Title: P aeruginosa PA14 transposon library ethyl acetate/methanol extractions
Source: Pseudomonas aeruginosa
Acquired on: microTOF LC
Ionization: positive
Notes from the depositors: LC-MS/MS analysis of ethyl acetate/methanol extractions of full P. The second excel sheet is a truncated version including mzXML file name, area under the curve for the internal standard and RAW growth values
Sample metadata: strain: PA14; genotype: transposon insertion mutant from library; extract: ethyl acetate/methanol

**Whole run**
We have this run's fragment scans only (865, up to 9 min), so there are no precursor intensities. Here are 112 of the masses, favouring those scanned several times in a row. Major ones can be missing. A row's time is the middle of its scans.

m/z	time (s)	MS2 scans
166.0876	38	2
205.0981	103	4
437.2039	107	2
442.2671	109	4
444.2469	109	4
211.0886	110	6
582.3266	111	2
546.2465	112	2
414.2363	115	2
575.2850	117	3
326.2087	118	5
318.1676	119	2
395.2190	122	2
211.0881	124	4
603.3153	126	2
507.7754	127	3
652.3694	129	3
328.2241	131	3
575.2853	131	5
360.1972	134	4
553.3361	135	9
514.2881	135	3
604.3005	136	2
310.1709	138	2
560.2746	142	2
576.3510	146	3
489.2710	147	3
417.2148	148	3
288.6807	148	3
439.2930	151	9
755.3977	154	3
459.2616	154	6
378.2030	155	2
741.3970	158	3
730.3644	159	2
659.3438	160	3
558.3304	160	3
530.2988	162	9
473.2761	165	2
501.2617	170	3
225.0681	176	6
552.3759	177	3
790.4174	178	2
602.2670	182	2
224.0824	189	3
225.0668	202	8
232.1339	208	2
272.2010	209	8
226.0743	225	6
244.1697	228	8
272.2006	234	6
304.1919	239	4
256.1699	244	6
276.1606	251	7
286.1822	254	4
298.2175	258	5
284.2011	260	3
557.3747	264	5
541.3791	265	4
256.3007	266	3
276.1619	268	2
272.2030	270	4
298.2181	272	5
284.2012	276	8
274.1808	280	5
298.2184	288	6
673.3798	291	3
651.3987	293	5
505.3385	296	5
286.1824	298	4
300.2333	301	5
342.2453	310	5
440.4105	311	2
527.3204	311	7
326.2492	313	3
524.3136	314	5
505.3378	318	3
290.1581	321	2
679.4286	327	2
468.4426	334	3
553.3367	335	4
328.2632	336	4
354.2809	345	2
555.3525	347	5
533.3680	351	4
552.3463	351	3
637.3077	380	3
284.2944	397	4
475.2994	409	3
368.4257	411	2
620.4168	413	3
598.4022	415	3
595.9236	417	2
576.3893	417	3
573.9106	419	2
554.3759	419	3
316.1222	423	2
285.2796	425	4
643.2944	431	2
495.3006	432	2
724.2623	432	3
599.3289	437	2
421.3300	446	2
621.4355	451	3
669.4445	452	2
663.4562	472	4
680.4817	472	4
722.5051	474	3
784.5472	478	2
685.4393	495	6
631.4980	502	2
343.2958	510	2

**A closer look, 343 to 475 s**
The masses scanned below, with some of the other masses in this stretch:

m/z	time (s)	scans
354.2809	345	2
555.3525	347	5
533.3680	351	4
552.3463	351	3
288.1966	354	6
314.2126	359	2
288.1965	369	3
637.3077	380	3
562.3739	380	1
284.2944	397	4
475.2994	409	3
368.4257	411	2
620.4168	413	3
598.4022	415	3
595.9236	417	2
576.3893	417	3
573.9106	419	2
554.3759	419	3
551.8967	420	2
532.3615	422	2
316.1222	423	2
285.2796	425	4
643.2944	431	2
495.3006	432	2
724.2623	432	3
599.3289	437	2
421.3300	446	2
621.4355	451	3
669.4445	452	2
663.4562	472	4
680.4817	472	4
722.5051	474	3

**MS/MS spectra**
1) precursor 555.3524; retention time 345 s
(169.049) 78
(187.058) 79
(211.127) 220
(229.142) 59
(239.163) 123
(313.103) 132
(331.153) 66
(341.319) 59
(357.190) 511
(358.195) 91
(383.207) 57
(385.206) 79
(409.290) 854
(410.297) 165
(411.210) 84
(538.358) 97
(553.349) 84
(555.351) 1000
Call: Tentatively CCCCCCCCCC(CC(=O)O)OC(=O)CC(CCCCCCC)OC1OC(C)C(O)C(O)C1O or a related isomer (C28H52O9, [M+Na]+). (p = 0.52). Likely class: Fatty Acyls. A better scan would help confirm this.
Structure candidates for C28H52O9 [M+Na]+, most likely first: CCCCCCCCCC(CC(=O)O)OC(=O)CC(CCCCCCC)OC1OC(C)C(O)C(O)C1O 0.40 | CCCCCCCCCC(CC(=O)OC(CCCCCCC)CC(=O)O)OC1OC(C)C(O)C(O)C1O 0.10 | other 0.50

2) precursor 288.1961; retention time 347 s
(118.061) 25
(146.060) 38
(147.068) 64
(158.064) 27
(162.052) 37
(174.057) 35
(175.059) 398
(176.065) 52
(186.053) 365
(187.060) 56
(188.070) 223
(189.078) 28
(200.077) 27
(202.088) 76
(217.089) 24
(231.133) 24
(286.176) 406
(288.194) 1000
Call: The ion is C18H26NO2+. A better scan would help confirm this.

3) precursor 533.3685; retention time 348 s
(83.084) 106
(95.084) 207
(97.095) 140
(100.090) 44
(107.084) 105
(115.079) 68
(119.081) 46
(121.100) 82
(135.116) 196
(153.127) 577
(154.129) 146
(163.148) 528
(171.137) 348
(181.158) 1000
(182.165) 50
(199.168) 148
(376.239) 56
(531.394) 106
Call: Comes out with scan 1, and together they fit one molecule, C28H52O9, as [M+Na]+ there and [M+H]+ here. The ion is then C28H53O9+.
Structure candidates for C28H52O9 [M+H]+, most likely first: CCCCCCCCCC(CC(=O)OC(CCCCCCC)CC(=O)O)OC1OC(C)C(O)C(O)C1O 0.12 | CCCCCCCCCC(CC(=O)O)OC(=O)CC(CCCCCCC)OC1OC(C)C(O)C(O)C1O 0.08 | other 0.80

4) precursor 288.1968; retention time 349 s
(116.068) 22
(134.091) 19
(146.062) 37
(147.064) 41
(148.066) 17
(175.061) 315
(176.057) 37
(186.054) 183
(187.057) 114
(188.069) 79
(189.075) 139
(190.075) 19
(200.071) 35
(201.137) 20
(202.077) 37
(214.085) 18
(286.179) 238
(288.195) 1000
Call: The ion is C18H26NO2+. A better scan would help confirm this.

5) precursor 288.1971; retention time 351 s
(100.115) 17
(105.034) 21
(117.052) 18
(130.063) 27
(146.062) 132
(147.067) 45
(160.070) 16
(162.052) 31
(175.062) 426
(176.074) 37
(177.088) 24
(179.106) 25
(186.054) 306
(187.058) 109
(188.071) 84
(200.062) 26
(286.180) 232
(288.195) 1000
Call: Tentative composition C18H26NO2+. A better scan would help confirm this.

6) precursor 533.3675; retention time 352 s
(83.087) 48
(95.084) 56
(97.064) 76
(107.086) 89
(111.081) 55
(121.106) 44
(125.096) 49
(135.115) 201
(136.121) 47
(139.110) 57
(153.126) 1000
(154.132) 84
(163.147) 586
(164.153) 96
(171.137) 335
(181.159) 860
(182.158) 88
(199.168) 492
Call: Elutes with scan 1, and the two masses fit one molecule, C28H52O9, as [M+Na]+ there and [M+H]+ here. Without that clue: Low-mass fragments fit 163.147 C12H19+, 111.081 C7H11O+, 107.086 C8H11+, 95.084 C7H11+.

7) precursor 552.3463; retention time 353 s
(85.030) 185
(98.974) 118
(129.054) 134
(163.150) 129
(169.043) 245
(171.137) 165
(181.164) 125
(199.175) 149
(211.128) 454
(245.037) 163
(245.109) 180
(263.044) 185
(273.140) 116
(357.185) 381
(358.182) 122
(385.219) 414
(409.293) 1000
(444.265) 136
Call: No annotation.

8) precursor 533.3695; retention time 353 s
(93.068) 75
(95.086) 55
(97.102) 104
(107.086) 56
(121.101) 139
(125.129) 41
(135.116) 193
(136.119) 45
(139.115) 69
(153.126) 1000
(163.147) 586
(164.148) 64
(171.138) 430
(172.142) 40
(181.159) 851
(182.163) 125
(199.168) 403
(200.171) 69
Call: Appears at about the same time as scan 1, and the two masses fit one molecule, C28H52O9, as [M+Na]+ there and [M+H]+ here. So this ion is probably C28H53O9+.

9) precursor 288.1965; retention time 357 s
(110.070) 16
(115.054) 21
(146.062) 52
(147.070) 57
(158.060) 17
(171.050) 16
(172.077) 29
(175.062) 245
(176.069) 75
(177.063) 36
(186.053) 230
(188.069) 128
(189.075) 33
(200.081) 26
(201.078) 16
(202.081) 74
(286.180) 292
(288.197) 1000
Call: Low-mass fragments fit 115.054 C9H7+.

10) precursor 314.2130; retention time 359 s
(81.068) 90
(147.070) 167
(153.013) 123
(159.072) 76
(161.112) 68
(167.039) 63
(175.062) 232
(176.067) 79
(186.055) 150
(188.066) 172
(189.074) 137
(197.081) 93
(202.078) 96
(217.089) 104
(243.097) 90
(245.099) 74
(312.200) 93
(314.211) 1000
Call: Tentative composition C20H28NO2+.

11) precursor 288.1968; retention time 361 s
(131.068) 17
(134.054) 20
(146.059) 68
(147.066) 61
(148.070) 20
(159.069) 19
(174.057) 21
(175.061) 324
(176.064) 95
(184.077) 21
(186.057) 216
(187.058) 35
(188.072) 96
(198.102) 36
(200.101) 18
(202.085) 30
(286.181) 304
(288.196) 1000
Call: The ion is C18H26NO2+. A better scan would help confirm this.

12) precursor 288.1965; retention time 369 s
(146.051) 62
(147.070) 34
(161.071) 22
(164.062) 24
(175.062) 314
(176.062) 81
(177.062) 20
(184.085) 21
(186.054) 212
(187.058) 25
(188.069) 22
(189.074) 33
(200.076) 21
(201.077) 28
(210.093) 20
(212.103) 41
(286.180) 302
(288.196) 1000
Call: The ion is C18H26NO2+. A better scan would help confirm this.

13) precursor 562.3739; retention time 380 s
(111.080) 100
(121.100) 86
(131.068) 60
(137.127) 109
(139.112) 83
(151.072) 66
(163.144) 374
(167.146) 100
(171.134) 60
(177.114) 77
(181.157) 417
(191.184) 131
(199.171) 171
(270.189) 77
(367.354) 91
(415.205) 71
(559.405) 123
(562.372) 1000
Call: Low-mass fragments fit 139.112 C9H15O+, 121.100 C9H13+, 111.080 C7H11O+.

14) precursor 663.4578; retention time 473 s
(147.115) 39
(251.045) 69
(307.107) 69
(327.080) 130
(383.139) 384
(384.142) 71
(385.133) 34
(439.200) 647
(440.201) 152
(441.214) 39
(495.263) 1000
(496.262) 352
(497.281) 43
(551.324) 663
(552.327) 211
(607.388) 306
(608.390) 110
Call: Tris(2,4-di-tert-butylphenyl)phosphate, C42H63O4P, [M+H]+, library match (level 2). SMILES CC(C)(C)c1ccc(OP(=O)(Oc2ccc(C(C)(C)C)cc2C(C)(C)C)Oc2ccc(C(C)(C)C)cc2C(C)(C)C)c(C(C)(C)C)c1 Isomers are not excluded.

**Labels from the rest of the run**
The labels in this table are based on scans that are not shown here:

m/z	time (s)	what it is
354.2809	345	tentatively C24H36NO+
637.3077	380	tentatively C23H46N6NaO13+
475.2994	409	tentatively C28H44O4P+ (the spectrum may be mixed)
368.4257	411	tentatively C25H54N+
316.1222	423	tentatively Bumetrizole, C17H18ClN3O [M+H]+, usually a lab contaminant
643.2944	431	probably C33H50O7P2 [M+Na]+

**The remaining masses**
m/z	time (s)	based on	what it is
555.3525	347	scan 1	tentatively CCCCCCCCCC(CC(=O)O)OC(=O)CC(CCCCCCC)OC1OC(C)C(O)C(O)C1O or an isomer, C28H52O9 [M+Na]+
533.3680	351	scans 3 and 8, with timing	probably [M+H]+ of the molecule that gives 555.3525 (C28H52O9)
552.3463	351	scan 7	unknown
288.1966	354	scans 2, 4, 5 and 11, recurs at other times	probably C18H26NO2+ (perhaps background, or a peak's tail)
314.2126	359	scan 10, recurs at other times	tentatively C20H28NO2+ (perhaps background, or a peak's tail)
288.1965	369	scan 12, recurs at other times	probably C18H26NO2+ (perhaps background, or a peak's tail)
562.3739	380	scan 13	unknown
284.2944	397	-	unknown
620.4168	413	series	likely an ethoxylated polymer, one of a series 44.026 Da apart in neutral mass
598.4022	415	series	likely an ethoxylated polymer, one of a series 44.026 Da apart in neutral mass
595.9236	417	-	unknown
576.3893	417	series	likely an ethoxylated polymer, one of a series 44.026 Da apart in neutral mass
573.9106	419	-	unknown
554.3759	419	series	likely an ethoxylated polymer, one of a series 44.026 Da apart in neutral mass
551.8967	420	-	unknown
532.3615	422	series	likely an ethoxylated polymer, one of a series 44.026 Da apart in neutral mass
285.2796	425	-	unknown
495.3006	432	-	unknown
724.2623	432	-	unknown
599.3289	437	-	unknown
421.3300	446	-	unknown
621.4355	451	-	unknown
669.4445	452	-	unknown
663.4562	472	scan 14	putatively Tris(2,4-di-tert-butylphenyl)phosphate, C42H63O4P [M+H]+, usually a lab contaminant
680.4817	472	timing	probably [M+NH4]+ of the molecule that gives 663.4562 (putatively Tris(2,4-di-tert-butylphenyl)phosphate), usually a lab contaminant
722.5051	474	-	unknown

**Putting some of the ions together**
- At 347 s, 2 masses probably come from one molecule, tentatively CCCCCCCCCC(CC(=O)O)OC(=O)CC(CCCCCCC)OC1OC(C)C(O)C(O)C1O or an isomer (C28H52O9): 555.3525 [M+Na]+ and 533.3680 [M+H]+.
- At 472 s, 2 masses probably come from one molecule, putatively Tris(2,4-di-tert-butylphenyl)phosphate (C42H63O4P), usually a lab contaminant: 663.4562 [M+H]+ and 680.4817 [M+NH4]+.